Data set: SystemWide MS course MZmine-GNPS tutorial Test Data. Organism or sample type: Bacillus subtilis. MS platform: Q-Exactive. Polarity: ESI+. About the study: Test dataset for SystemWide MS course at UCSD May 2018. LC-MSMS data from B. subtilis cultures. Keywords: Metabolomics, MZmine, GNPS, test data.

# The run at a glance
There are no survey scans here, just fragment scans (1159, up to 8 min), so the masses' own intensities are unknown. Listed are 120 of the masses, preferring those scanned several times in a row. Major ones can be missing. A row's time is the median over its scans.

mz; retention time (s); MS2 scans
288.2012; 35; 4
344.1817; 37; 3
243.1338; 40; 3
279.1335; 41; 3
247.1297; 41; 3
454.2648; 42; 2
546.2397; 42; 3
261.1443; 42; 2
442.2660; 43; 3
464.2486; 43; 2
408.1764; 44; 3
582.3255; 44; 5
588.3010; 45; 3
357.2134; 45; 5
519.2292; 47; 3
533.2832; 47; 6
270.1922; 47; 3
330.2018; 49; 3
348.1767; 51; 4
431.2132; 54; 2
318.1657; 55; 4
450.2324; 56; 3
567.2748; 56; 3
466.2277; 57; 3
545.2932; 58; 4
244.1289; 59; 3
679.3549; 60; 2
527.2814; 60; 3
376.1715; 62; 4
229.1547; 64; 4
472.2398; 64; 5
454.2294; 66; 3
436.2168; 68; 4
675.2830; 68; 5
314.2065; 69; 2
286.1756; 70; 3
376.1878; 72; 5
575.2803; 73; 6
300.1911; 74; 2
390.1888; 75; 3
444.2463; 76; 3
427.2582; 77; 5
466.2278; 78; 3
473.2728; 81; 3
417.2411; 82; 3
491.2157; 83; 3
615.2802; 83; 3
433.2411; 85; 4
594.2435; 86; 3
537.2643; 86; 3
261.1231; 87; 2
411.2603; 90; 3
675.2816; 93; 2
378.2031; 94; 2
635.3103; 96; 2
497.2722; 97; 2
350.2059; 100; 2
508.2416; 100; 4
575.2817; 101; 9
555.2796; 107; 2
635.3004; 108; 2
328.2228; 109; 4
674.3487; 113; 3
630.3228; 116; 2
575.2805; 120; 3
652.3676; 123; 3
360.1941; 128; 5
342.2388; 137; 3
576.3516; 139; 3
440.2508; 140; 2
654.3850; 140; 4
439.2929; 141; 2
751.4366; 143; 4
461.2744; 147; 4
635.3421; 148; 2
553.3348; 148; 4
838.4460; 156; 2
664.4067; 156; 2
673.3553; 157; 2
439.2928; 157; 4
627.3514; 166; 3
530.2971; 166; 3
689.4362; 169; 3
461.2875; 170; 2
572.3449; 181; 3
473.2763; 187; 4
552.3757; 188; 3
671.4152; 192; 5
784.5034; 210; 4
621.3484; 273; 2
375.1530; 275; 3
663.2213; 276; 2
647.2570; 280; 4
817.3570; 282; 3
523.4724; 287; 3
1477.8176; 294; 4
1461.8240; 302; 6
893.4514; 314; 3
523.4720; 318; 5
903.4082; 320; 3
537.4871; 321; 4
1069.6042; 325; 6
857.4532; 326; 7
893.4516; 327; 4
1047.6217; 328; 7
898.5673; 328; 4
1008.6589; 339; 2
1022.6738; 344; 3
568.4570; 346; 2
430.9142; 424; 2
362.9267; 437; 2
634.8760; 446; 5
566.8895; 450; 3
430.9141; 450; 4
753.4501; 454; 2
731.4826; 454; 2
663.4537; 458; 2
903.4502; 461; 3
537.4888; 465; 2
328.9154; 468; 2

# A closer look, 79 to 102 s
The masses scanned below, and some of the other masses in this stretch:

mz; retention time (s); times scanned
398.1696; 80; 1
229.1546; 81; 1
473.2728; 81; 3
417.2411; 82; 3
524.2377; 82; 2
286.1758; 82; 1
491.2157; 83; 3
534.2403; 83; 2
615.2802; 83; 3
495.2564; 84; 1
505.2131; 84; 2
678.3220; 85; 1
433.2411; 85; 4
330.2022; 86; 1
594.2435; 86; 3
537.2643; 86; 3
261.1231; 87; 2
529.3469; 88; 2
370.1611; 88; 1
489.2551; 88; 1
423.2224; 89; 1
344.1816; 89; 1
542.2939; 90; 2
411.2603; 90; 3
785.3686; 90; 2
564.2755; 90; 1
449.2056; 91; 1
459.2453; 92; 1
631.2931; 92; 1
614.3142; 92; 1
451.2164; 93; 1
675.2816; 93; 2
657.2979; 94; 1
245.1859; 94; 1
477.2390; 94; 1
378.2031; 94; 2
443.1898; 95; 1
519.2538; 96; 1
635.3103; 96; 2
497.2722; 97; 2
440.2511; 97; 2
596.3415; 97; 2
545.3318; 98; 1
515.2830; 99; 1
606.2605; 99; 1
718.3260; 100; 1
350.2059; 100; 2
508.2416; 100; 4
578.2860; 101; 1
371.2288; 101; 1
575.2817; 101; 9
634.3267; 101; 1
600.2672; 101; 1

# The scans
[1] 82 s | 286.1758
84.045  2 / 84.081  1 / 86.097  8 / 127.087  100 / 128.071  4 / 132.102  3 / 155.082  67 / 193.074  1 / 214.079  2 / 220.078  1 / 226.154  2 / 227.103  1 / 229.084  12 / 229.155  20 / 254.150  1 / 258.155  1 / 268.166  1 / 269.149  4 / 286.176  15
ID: Ion C13H24N3O4+, likely [M+H]+ of C13H23N3O4; structure open.
Chance of each structure for C13H23N3O4 [M+H]+:
Gly-Pro-Leu, CC(C)CC(NC(=O)C1CCCN1C(=O)CN)C(=O)O, p=23%
Gly-Pro-Ile, CCC(C)C(NC(=O)C1CCCN1C(=O)CN)C(=O)O, p=19%
something else, p=58%
Fragment ions:
86.097 C5H12N+
127.087 C6H11N2O+
128.071 C6H10NO2+
155.082 C7H11N2O2+
229.155 C11H21N2O3+ (loss of C2H3NO)
286.176 precursor

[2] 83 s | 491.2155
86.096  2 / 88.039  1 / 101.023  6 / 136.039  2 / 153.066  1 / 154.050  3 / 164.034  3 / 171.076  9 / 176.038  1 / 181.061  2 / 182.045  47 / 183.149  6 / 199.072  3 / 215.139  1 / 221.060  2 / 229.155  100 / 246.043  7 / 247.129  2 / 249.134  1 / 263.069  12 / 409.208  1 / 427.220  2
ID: Ion formula C20H35N4O8S+; adduct and structure open.
Fragment ions:
101.023 C4H5O3+
171.076 C7H11N2O3+
182.045 C8H8NO4+
183.149 C10H19N2O+
229.155 C11H21N2O3+
246.043 C9H12NO5S+

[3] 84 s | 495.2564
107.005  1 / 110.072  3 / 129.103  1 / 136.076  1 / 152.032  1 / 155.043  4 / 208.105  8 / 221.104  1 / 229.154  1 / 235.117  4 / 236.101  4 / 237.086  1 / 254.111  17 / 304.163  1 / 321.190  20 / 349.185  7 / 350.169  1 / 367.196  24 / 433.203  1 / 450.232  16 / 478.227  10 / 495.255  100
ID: Ion C20H36N6NaO7+, likely [M+Na]+ of C20H36N6O7; structure open.
Fragment ions:
110.072 C5H8N3+
129.103 C6H13N2O+
136.076 C8H10NO+
152.032 C5H7NNaO3+
155.043 C4H8N2NaO3+
208.105 C8H15N3NaO2+
221.104 C10H13N4O2+
229.154 C11H21N2O3+
236.101 C9H15N3NaO3+
254.111 C9H17N3NaO4+
367.196 C15H28N4NaO5+
450.232 C19H33N5NaO6+ (loss of CH3NO)
478.227 C20H33N5NaO7+ (loss of NH3)
495.255 precursor

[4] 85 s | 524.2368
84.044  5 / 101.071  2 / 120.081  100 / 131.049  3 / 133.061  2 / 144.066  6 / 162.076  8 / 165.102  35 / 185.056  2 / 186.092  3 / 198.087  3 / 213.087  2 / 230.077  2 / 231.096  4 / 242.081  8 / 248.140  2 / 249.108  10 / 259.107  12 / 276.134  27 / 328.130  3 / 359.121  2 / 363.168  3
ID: Ion C23H34N5O9+, likely [M+H]+ of C23H33N5O9; structure open. Likely class: Polypeptides.
Fragment ions:
84.044 C4H6NO+
120.081 C8H10N+
144.066 C6H10NO3+
162.076 C6H12NO4+
165.102 C9H13N2O+
242.081 C14H12NO3+
249.108 C9H17N2O6+
259.107 C14H15N2O3+
276.134 C14H18N3O3+

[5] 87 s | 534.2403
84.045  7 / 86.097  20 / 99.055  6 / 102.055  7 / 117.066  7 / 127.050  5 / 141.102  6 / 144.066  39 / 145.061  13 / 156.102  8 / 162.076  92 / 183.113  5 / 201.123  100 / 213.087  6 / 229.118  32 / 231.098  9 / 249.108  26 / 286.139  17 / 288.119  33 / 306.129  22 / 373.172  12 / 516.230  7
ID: Ion C21H36N5O11+, likely [M+H]+ of C21H35N5O11; structure open.
Fragment ions:
84.045 C4H6NO+
86.097 C5H12N+
99.055 C4H7N2O+
102.055 C4H8NO2+
117.066 C4H9N2O2+
127.050 C5H7N2O2+
141.102 C7H13N2O+
144.066 C6H10NO3+
145.061 C5H9N2O3+
156.102 C8H14NO2+
162.076 C6H12NO4+
183.113 C9H15N2O2+
201.123 C9H17N2O3+
213.087 C9H13N2O4+
229.118 C10H17N2O4+
231.098 C9H15N2O5+
249.108 C9H17N2O6+
286.139 C12H20N3O5+
288.119 C11H18N3O6+
306.129 C11H20N3O7+
516.230 C21H34N5O10+ (loss of H2O)

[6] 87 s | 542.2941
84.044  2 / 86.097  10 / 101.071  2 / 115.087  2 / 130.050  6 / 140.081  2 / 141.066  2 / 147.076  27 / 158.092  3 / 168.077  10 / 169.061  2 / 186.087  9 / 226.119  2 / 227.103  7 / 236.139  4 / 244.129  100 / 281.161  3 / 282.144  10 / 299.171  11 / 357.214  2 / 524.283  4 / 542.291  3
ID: Ion C23H40N7O8+, likely [M+H]+ of C23H39N7O8; structure open.
Chance of each structure for C23H39N7O8 [M+H]+:
CC(C)CC(NC(=O)CNC(=O)C(N)CCC(N)=O)C(=O)N1CCCC1C(=O)NC(CCC(N)=O)C(=O)O (in silico), p=10%
CCC(C)C(NC(=O)CNC(=O)C(N)CCC(N)=O)C(=O)N1CCCC1C(=O)NC(CCC(N)=O)C(=O)O (in silico), p=3%
something else, p=87%
Fragment ions:
86.097 C5H12N+
130.050 C5H8NO3+
147.076 C5H11N2O3+
168.077 C7H10N3O2+
186.087 C7H12N3O3+
227.103 C10H15N2O4+
244.129 C10H18N3O4+
282.144 C13H20N3O4+
524.283 C23H38N7O7+ (loss of H2O)
542.291 precursor

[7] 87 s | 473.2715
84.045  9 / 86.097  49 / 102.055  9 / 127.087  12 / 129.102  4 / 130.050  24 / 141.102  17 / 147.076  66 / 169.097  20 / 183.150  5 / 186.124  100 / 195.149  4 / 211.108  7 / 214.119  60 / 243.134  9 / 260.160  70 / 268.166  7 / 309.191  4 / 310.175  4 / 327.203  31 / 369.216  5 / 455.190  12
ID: Elutes with scan 3, and together they fit one molecule, C20H36N6O7, as [M+Na]+ there and [M+H]+ here. That would make the ion C20H37N6O7+.
Fragment ions:
84.045 C4H6NO+
86.097 C5H12N+
102.055 C4H8NO2+
127.087 C6H11N2O+
130.050 C5H8NO3+
141.102 C7H13N2O+
147.076 C5H11N2O3+
169.097 C8H13N2O2+
183.150 C10H19N2O+
186.124 C8H16N3O2+
195.149 C11H19N2O+
211.108 C10H15N2O3+
214.119 C9H16N3O3+
243.134 C11H19N2O4+
260.160 C11H22N3O4+
268.166 C13H22N3O3+
327.203 C15H27N4O4+

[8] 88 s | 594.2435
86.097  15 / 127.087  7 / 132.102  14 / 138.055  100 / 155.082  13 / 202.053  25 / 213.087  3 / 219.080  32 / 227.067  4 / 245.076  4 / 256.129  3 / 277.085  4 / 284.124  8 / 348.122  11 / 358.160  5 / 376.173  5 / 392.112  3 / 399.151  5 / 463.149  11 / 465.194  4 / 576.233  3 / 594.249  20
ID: Ion C23H40N5O11S+, likely [M+H]+ of C23H39N5O11S; structure open.
Fragment ions:
86.097 C5H12N+
127.087 C6H11N2O+
132.102 C6H14NO2+
138.055 C7H8NO2+
155.082 C7H11N2O2+
202.053 C8H12NO3S+
284.124 C12H18N3O5+
348.122 C13H22N3O6S+
358.160 C15H24N3O7+
376.173 C15H26N3O8+
399.151 C16H23N4O8+
463.149 C17H27N4O9S+
594.249 precursor

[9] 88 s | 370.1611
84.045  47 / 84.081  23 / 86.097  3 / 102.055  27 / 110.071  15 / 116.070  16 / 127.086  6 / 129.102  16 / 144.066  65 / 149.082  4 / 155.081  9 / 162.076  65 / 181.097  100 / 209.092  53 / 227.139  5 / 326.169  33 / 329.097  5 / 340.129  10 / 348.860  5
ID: Ion formula C16H24N3O7+; adduct and structure open.
Fragment ions:
84.045 C4H6NO+
84.081 C5H10N+
102.055 C4H8NO2+
110.071 C5H8N3+
116.070 C5H10NO2+
127.086 C6H11N2O+
129.102 C6H13N2O+
144.066 C6H10NO3+
149.082 C6H13O4+
155.081 C7H11N2O2+
162.076 C6H12NO4+
181.097 C9H13N2O2+
209.092 C10H13N2O3+
227.139 C11H19N2O3+

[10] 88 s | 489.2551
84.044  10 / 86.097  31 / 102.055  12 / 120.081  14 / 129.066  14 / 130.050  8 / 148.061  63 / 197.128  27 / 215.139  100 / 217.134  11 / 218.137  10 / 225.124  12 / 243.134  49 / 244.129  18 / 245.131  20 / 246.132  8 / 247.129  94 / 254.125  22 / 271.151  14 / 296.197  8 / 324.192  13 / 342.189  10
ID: Ion C21H37N4O9+, likely [M+H]+ of C21H36N4O9; structure open.
Fragment ions:
84.044 C4H6NO+
86.097 C5H12N+
102.055 C4H8NO2+
120.081 C8H10N+
129.066 C5H9N2O2+
130.050 C5H8NO3+
148.061 C5H10NO4+
197.128 C10H17N2O2+
215.139 C10H19N2O3+
217.134 C13H17N2O+
225.124 C11H17N2O3+
243.134 C11H19N2O4+
244.129 C10H18N3O4+
247.129 C10H19N2O5+
254.125 C9H20NO7+
271.151 C9H23N2O7+
296.197 C15H26N3O3+
324.192 C16H26N3O4+

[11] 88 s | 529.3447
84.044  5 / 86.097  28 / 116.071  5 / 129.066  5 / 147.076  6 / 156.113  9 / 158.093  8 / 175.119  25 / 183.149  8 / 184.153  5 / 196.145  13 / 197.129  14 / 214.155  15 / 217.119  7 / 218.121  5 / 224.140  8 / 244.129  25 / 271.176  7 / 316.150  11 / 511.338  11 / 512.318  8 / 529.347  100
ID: Ion C23H45N8O6+, likely [M+H]+ of C23H44N8O6; structure open.
Fragment ions:
84.044 C4H6NO+
86.097 C5H12N+
116.071 C5H10NO2+
129.066 C5H9N2O2+
147.076 C5H11N2O3+
156.113 C7H14N3O+
158.093 C6H12N3O2+
175.119 C6H15N4O2+
183.149 C10H19N2O+
196.145 C10H18N3O+
197.129 C10H17N2O2+
214.155 C10H20N3O2+
224.140 C11H18N3O2+
244.129 C10H18N3O4+
271.176 C12H23N4O3+
316.150 C13H22N3O6+
511.338 C23H43N8O5+ (loss of H2O)
512.318 C23H42N7O6+ (loss of NH3)
529.347 precursor

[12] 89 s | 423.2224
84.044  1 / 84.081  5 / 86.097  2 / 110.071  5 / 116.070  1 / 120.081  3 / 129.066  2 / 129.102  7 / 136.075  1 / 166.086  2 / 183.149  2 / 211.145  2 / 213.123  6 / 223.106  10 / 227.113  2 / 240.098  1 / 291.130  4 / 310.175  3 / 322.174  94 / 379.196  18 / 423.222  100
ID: By mass alone: 129.102 C6H13N2O+, 84.081 C5H10N+.

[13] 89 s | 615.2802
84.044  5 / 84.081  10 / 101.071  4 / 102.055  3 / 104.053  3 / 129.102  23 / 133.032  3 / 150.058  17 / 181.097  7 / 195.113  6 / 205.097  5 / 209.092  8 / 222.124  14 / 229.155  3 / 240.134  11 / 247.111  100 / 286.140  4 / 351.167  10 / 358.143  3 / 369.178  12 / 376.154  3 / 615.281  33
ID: Ion C26H43N6O9S+, likely [M+H]+ of C26H42N6O9S; structure open.
Chance of each structure for C26H42N6O9S [M+H]+:
CSCCC(NC(=O)C1CCCN1C(=O)C(CCC(=O)O)NC(=O)C(CCCCN)NC(=O)C1CCC(=O)N1)C(=O)O (in silico), p=23%
something else, p=77%
Fragment ions:
84.044 C4H6NO+
84.081 C5H10N+
129.102 C6H13N2O+
150.058 C5H12NO2S+
181.097 C9H13N2O2+
195.113 C10H15N2O2+
205.097 C11H13N2O2+
209.092 C10H13N2O3+
222.124 C11H16N3O2+
240.134 C11H18N3O3+
369.178 C16H25N4O6+
615.281 precursor

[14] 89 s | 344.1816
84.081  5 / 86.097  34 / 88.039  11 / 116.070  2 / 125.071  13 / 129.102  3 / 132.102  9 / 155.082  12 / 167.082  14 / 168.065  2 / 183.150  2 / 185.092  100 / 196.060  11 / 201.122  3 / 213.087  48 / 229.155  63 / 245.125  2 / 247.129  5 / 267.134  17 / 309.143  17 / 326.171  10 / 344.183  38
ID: Ion formula C15H26N3O6+; adduct and structure open.
Fragment ions:
84.081 C5H10N+
86.097 C5H12N+
88.039 C3H6NO2+
125.071 C6H9N2O+
132.102 C6H14NO2+
155.082 C7H11N2O2+
167.082 C8H11N2O2+
185.092 C8H13N2O3+
196.060 C9H10NO4+
213.087 C9H13N2O4+
229.155 C11H21N2O3+
247.129 C10H19N2O5+ (loss of C5H7NO)
267.134 C13H19N2O4+ (loss of C2H7NO2)
309.143 C15H21N2O5+ (loss of H2O + NH3)
326.171 C15H24N3O5+ (loss of H2O)
344.183 precursor

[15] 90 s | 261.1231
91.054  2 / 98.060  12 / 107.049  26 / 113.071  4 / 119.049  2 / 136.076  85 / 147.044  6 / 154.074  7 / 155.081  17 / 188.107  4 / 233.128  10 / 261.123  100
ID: Level 2: cyclo(tyrosyl-prolyl) | C14H16N2O3 | [M+H]+ | O=C1C(Cc2ccc(O)cc2)N=C(O)C2CCCN12.
Fragment ions:
98.060 C5H8NO+
107.049 C7H7O+ hydroxybenzyl
113.071 C5H9N2O+
119.049 C8H7O+
136.076 C8H10NO+ tyrosine immonium
147.044 C9H7O2+
155.081 C7H11N2O2+ (piece *C1N=C(O)C2CCCN2C1=O)
188.107 C12H14NO+ (loss of C2H3NO2)
233.128 C13H17N2O2+ (loss of CO)
261.123 precursor

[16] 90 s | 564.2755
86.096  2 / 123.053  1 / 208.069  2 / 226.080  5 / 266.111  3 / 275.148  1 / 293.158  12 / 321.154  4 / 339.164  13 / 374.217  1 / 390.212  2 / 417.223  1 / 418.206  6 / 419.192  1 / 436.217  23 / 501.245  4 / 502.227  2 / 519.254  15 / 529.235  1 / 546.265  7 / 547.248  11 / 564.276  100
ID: Elutes with scan 6, and together they fit one molecule, C23H39N7O8, as [M+H]+ there and [M+Na]+ here. So this ion is probably C23H39N7NaO8+.
Fragment ions:
86.096 C5H12N+
123.053 C4H8N2NaO+
208.069 C7H11N3NaO3+
266.111 C10H17N3NaO4+
501.245 C22H34N6NaO6+ (loss of CH5NO2)
502.227 C22H33N5NaO7+ (loss of CH6N2O)
519.254 C22H36N6NaO7+ (loss of CH3NO)
546.265 C23H37N7NaO7+ (loss of H2O)
547.248 C23H36N6NaO8+ (loss of NH3)
564.276 precursor

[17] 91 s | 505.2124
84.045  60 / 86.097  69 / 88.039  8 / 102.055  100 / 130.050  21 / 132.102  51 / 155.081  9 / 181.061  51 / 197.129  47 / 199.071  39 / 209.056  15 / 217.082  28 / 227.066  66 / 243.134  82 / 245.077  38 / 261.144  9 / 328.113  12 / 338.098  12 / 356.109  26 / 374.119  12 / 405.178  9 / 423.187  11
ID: Ion C20H33N4O11+, likely [M+H]+ of C20H32N4O11; structure open.
Fragment ions:
84.045 C4H6NO+
86.097 C5H12N+
88.039 C3H6NO2+
102.055 C4H8NO2+
130.050 C5H8NO3+
132.102 C6H14NO2+
155.081 C7H11N2O2+
181.061 C8H9N2O3+
197.129 C10H17N2O2+
199.071 C8H11N2O4+
209.056 C9H9N2O4+
217.082 C8H13N2O5+
227.066 C9H11N2O5+
243.134 C11H19N2O4+
245.077 C9H13N2O6+
261.144 C11H21N2O5+
328.113 C13H18N3O7+
356.109 C14H18N3O8+
374.119 C14H20N3O9+

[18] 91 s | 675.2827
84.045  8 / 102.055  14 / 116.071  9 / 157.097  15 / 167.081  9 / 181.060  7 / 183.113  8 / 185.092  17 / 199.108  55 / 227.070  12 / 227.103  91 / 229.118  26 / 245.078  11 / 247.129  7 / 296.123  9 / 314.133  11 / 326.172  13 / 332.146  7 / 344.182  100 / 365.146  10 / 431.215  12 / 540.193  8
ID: Ion C27H43N6O14+, likely [M+H]+ of C27H42N6O14; structure open.
Fragment ions:
84.045 C4H6NO+
102.055 C4H8NO2+
116.071 C5H10NO2+
157.097 C7H13N2O2+
167.081 C8H11N2O2+
181.060 C8H9N2O3+
183.113 C9H15N2O2+
185.092 C8H13N2O3+
199.108 C9H15N2O3+
227.070 C14H11O3+
227.103 C10H15N2O4+
229.118 C10H17N2O4+
247.129 C10H19N2O5+
296.123 C13H18N3O5+
326.172 C15H24N3O5+
332.146 C13H22N3O7+
344.182 C15H26N3O6+
365.146 C16H21N4O6+
431.215 C18H31N4O8+
540.193 C22H30N5O11+

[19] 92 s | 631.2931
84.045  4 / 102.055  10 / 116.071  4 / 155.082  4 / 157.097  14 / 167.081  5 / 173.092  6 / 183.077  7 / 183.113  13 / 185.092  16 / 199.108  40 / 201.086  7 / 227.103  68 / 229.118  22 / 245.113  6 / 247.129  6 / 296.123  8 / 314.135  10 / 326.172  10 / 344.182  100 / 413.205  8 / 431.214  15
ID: Ion C26H43N6O12+, likely [M+H]+ of C26H42N6O12; structure open. Likely class: Polypeptides.
Fragment ions:
84.045 C4H6NO+
102.055 C4H8NO2+
155.082 C7H11N2O2+
157.097 C7H13N2O2+
167.081 C8H11N2O2+
173.092 C7H13N2O3+
183.077 C8H11N2O3+
183.113 C9H15N2O2+
185.092 C8H13N2O3+
199.108 C9H15N2O3+
201.086 C8H13N2O4+
227.103 C10H15N2O4+
229.118 C10H17N2O4+
245.113 C10H17N2O5+
314.135 C13H20N3O6+
326.172 C15H24N3O5+
344.182 C15H26N3O6+

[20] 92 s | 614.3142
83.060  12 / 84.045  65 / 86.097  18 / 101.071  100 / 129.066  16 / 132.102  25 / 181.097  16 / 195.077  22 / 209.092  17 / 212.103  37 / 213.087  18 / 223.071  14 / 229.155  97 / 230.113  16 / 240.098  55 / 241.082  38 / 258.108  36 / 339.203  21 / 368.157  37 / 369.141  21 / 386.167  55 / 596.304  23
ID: Ion C26H44N7O10+, likely [M+H]+ of C26H43N7O10; structure open.
Fragment ions:
83.060 C4H7N2+
84.045 C4H6NO+
86.097 C5H12N+
101.071 C4H9N2O+
129.066 C5H9N2O2+
132.102 C6H14NO2+
181.097 C9H13N2O2+
195.077 C9H11N2O3+
209.092 C10H13N2O3+
212.103 C9H14N3O3+
213.087 C9H13N2O4+
223.071 C10H11N2O4+
229.155 C11H21N2O3+
230.113 C9H16N3O4+
240.098 C10H14N3O4+
241.082 C10H13N2O5+
258.108 C10H16N3O5+
369.141 C15H21N4O7+
386.167 C15H24N5O7+
596.304 C26H42N7O9+ (loss of H2O)

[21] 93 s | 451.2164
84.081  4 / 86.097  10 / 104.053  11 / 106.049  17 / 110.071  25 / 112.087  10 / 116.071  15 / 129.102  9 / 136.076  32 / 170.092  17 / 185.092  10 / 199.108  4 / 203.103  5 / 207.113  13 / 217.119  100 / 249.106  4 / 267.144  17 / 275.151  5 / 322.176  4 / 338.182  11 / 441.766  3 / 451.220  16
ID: Ion formula probably C21H31N4O7+. This spectrum alone may not be enough to confirm it.
Chance of each structure for C21H30N4O7 [M+H]+:
CC(C)CC(NC(=O)CNC(=O)C(CC(=O)O)NC(=O)C(N)Cc1ccccc1)C(=O)O (in silico), p=8%
CCC(C)C(NC(=O)CNC(=O)C(CC(=O)O)NC(=O)C(N)Cc1ccccc1)C(=O)O (in silico), p=3%
something else, p=89%
Fragment ions:
86.097 C5H12N+
110.071 C5H8N3+
112.087 C5H10N3+
116.071 C5H10NO2+
129.102 C6H13N2O+
136.076 C8H10NO+
170.092 C7H12N3O2+
185.092 C8H13N2O3+
199.108 C9H15N2O3+
203.103 C8H15N2O4+
207.113 C11H15N2O2+
217.119 C9H17N2O4+
267.144 C11H23O7+
275.151 C14H19N4O2+
338.182 C17H26N2O5+•
451.220 precursor

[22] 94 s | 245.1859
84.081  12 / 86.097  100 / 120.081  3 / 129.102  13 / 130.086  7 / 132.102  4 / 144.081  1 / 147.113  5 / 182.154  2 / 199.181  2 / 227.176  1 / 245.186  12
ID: Level 3: C12H24N2O3 | [M+H]+ | Leucylleucine or isomer | CC(C)CC(N)C(=O)NC(CC(C)C)C(=O)O Alternative with the same formula: H-Leu-Ile-OH (CCC(C)C(NC(=O)C(N)CC(C)C)C(=O)O).
Fragment ions:
86.097 C5H12N+
120.081 C8H10N+
132.102 C6H14NO2+
147.113 C6H15N2O2+ (loss of C6H10O)
199.181 C11H23N2O+ (loss of CH2O2)
227.176 C12H23N2O2+ (loss of H2O)
245.186 precursor

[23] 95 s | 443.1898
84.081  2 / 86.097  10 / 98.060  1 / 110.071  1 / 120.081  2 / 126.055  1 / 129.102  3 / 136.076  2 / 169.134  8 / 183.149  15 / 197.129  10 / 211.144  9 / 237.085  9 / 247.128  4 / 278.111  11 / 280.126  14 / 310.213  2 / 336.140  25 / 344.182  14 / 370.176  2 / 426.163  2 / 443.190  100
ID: Ion formula probably C20H28N4NaO6+.
Fragment ions:
84.081 C5H10N+
86.097 C5H12N+
98.060 C5H8NO+
120.081 C8H10N+
129.102 C6H13N2O+
136.076 C8H10NO+
169.134 C9H17N2O+
183.149 C10H19N2O+
197.129 C10H17N2O2+
211.144 C11H19N2O2+
237.085 C9H14N2NaO4+
247.128 C10H19N2O5+
278.111 C11H17N3NaO4+
280.126 C11H19N3NaO4+
336.140 C13H21N4NaO5+•
426.163 C20H25N3NaO6+ (loss of NH3)
443.190 precursor

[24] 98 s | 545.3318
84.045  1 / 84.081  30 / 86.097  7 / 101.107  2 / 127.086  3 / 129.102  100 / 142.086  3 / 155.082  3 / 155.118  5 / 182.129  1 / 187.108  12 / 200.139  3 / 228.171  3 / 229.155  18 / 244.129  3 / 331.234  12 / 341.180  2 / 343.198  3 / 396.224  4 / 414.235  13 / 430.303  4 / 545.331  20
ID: By mass alone: 155.118 C8H15N2O+, 129.102 C6H13N2O+, 86.097 C5H12N+, 84.081 C5H10N+. Commonly read as 84.081 (lysine or pipecolate immonium), though other structures fit.

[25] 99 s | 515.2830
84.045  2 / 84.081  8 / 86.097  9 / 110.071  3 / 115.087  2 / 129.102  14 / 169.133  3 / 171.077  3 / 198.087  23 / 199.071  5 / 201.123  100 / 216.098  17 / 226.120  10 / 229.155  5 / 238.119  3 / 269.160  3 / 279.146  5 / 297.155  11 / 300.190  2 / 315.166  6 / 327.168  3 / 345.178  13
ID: Ion formula probably C22H39N6O8+. This ion alone may not settle the call.
Fragment ions:
84.081 C5H10N+
86.097 C5H12N+
129.102 C6H13N2O+
198.087 C8H12N3O3+
199.071 C8H11N2O4+
201.123 C9H17N2O3+
216.098 C8H14N3O4+
226.120 C10H16N3O3+
229.155 C11H21N2O3+
279.146 C13H19N4O3+
315.166 C13H23N4O5+
345.178 C14H25N4O6+

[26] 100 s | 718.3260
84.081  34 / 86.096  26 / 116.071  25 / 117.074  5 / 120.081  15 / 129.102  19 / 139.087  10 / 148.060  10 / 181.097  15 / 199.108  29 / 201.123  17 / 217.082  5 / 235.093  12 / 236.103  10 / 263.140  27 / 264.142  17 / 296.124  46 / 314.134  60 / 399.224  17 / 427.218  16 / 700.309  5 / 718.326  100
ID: By mass alone: 139.087 C7H11N2O+, 129.102 C6H13N2O+, 120.081 C8H10N+, 116.071 C5H10NO2+, 86.096 C5H12N+, 84.081 C5H10N+. Commonly read as 120.081 (phenylalanine immonium), 86.096 (leucine or isoleucine immonium), 84.081 (lysine or pipecolate immonium), though other structures fit.

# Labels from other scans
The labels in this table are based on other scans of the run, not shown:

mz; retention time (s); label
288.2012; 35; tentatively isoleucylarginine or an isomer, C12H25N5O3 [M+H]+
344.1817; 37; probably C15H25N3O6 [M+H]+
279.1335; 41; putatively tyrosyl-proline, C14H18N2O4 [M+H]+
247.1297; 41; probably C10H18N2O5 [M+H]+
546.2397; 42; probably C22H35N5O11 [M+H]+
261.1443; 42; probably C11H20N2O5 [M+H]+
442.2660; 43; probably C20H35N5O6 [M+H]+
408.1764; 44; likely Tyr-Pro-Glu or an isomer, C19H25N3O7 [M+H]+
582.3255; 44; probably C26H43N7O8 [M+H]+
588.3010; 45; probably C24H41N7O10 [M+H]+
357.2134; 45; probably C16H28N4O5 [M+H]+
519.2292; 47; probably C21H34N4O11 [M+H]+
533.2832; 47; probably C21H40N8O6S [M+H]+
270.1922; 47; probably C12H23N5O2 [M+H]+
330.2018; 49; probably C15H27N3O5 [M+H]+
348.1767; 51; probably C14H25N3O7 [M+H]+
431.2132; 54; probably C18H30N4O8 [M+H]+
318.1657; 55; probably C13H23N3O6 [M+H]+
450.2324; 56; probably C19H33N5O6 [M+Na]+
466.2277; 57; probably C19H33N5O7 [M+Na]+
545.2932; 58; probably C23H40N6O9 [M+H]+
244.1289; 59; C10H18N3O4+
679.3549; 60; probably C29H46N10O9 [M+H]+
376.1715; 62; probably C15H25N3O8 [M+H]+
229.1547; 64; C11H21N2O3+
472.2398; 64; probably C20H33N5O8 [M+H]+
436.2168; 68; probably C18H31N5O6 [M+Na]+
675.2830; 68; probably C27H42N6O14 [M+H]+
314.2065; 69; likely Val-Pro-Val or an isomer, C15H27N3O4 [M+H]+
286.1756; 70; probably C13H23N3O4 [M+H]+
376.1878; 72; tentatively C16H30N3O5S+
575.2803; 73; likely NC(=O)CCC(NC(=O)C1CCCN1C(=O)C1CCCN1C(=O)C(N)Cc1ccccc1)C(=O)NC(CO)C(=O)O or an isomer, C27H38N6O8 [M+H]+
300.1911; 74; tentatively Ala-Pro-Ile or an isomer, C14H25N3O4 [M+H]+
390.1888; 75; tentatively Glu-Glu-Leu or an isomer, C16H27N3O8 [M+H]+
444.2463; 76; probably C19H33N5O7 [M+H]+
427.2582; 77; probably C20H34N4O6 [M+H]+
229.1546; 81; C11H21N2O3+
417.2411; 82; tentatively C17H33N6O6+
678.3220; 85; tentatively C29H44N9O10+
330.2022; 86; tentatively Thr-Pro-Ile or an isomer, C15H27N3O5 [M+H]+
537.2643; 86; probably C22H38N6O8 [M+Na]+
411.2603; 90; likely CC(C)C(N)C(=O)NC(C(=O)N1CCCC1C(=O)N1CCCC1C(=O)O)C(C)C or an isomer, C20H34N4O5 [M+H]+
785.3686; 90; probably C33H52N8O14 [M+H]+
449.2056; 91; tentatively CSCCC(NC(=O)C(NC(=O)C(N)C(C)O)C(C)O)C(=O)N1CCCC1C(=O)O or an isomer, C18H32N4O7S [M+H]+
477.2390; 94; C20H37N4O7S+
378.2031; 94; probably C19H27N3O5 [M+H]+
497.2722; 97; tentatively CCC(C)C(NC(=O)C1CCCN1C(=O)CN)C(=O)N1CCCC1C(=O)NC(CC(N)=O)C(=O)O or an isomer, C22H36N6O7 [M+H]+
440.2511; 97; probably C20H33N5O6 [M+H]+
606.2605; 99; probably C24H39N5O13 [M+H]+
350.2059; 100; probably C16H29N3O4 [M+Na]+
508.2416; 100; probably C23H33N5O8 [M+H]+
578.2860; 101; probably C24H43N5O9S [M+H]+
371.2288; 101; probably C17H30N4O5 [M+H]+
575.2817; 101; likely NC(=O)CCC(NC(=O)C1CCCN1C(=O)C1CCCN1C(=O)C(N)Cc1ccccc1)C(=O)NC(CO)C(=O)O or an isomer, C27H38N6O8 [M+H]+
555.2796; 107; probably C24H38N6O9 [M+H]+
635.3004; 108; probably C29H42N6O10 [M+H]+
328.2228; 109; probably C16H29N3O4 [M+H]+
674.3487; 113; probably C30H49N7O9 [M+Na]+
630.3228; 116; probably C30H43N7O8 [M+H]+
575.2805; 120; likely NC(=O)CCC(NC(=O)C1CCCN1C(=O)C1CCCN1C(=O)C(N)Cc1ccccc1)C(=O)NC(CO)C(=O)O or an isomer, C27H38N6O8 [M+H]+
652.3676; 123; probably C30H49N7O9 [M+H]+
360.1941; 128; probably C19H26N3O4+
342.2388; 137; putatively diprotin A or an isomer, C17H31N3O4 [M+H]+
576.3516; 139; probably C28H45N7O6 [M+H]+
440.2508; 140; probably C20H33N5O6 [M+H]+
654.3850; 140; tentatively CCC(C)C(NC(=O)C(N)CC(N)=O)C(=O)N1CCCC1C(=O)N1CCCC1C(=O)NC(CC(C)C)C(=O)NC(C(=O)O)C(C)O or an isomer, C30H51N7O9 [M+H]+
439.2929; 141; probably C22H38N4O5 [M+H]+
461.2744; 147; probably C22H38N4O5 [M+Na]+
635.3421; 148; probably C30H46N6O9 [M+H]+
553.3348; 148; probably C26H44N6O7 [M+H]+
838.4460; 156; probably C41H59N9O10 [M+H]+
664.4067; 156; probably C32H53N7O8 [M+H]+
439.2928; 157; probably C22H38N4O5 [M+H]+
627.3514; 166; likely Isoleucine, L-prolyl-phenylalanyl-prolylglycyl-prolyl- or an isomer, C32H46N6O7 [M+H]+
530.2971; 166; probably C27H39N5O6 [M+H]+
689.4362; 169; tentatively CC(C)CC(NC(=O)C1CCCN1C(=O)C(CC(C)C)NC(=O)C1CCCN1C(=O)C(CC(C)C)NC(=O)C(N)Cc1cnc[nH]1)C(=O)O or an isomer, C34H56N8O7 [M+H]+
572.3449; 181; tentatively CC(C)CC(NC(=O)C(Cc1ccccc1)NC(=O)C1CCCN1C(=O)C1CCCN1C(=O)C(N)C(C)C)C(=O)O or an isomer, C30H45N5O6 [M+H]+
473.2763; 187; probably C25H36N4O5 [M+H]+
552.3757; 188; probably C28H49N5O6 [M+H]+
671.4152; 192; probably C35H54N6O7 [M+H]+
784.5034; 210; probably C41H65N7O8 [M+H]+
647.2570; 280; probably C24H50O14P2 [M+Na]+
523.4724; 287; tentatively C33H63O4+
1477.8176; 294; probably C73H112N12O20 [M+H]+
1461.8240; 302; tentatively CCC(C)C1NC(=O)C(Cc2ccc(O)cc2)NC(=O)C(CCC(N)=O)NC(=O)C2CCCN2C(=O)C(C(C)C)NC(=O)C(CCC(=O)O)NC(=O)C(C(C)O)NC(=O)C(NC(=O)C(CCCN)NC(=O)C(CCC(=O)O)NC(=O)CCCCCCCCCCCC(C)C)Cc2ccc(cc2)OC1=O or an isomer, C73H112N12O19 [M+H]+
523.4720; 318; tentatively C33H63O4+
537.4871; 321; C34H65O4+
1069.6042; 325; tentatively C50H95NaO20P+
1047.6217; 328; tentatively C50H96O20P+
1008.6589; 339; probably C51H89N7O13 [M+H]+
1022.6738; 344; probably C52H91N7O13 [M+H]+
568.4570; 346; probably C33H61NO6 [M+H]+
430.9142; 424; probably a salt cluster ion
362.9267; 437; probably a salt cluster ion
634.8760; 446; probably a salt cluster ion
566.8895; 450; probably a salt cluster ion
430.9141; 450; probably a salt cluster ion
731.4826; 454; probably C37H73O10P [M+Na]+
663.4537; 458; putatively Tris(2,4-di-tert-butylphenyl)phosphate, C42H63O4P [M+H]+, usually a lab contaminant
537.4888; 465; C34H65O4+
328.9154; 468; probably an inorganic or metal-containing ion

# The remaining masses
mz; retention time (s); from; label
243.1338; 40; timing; probably [M+H-H2O]+ of the molecule that gives 261.1443 (C11H20N2O5)
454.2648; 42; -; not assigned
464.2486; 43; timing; probably [M+Na]+ of the molecule that gives 442.2660 (C20H35N5O6)
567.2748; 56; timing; probably [M+Na]+ of the molecule that gives 545.2932 (C23H40N6O9)
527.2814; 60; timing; probably [M+H-H2O]+ of the molecule that gives 545.2932 (C23H40N6O9)
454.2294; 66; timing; probably [M+H-H2O]+ of the molecule that gives 472.2398 (C20H33N5O8)
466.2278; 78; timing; probably [M+Na]+ of the molecule that gives 444.2463 (C19H33N5O7)
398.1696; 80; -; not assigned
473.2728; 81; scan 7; probably C20H36N6O7 [M+H]+
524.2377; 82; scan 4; probably C23H33N5O9 [M+H]+
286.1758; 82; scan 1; probably C13H23N3O4 [M+H]+
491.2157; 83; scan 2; C20H35N4O8S+
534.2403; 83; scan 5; probably C21H35N5O11 [M+H]+
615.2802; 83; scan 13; probably C26H42N6O9S [M+H]+
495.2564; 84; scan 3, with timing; probably [M+Na]+ of the molecule that gives 473.2728 (C20H36N6O7)
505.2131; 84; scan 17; probably C20H32N4O11 [M+H]+
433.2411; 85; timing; probably [M+Na]+ of the molecule that gives 411.2603 (C20H34N4O5)
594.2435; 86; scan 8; probably C23H39N5O11S [M+H]+
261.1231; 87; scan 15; putatively cyclo(tyrosyl-prolyl), C14H16N2O3 [M+H]+
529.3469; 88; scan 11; probably C23H44N8O6 [M+H]+
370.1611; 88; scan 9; C16H24N3O7+
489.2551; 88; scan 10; probably C21H36N4O9 [M+H]+
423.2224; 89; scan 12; not assigned
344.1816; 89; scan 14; C15H26N3O6+
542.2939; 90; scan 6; probably C23H39N7O8 [M+H]+
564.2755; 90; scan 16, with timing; probably [M+Na]+ of the molecule that gives 542.2939 (C23H39N7O8)
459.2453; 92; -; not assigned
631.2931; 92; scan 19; probably C26H42N6O12 [M+H]+
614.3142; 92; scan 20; probably C26H43N7O10 [M+H]+
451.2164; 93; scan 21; tentatively C21H31N4O7+
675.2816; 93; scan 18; probably C27H42N6O14 [M+H]+
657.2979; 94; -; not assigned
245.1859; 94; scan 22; tentatively Leucylleucine or an isomer, C12H24N2O3 [M+H]+
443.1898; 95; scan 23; tentatively C20H28N4NaO6+
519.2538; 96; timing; probably [M+Na]+ of the molecule that gives 497.2722 (C22H36N6O7)
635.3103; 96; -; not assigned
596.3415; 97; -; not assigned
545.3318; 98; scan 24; not assigned
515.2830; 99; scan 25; tentatively C22H39N6O8+
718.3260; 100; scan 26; not assigned
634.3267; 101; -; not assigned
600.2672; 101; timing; probably [M+Na]+ of the molecule that gives 578.2860 (C24H43N5O9S)
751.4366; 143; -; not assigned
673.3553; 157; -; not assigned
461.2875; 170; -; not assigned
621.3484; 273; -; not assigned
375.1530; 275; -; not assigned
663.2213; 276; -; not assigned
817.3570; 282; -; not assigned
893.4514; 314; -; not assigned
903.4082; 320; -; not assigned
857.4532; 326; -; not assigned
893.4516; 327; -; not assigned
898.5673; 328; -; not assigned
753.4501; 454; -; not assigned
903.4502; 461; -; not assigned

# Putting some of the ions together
- At 42 s, 2 masses probably come from one molecule, C11H20N2O5: 261.1443 [M+H]+ and 243.1338 [M+H-H2O]+.
- At 43 s, 2 masses probably come from one molecule, C20H35N5O6: 442.2660 [M+H]+ and 464.2486 [M+Na]+.
- At 58 s, 3 masses probably come from one molecule, C23H40N6O9: 545.2932 [M+H]+, 567.2748 [M+Na]+ and 527.2814 [M+H-H2O]+.
- At 64 s, 2 masses probably come from one molecule, C20H33N5O8: 472.2398 [M+H]+ and 454.2294 [M+H-H2O]+.
- At 76 s, 2 masses probably come from one molecule, C19H33N5O7: 444.2463 [M+H]+ and 466.2278 [M+Na]+.
- At 81 s, 2 masses probably come from one molecule, C20H36N6O7: 473.2728 [M+H]+ and 495.2564 [M+Na]+.
- At 90 s, 2 masses probably come from one molecule, C23H39N7O8: 542.2939 [M+H]+ and 564.2755 [M+Na]+.
- At 90 s, 2 masses probably come from one molecule, likely CC(C)C(N)C(=O)NC(C(=O)N1CCCC1C(=O)N1CCCC1C(=O)O)C(C)C or an isomer (C20H34N4O5): 411.2603 [M+H]+ and 433.2411 [M+Na]+.
- At 97 s, 2 masses probably come from one molecule, tentatively CCC(C)C(NC(=O)C1CCCN1C(=O)CN)C(=O)N1CCCC1C(=O)NC(CC(N)=O)C(=O)O or an isomer (C22H36N6O7): 497.2722 [M+H]+ and 519.2538 [M+Na]+.
- At 101 s, 2 masses probably come from one molecule, C24H43N5O9S: 578.2860 [M+H]+ and 600.2672 [M+Na]+.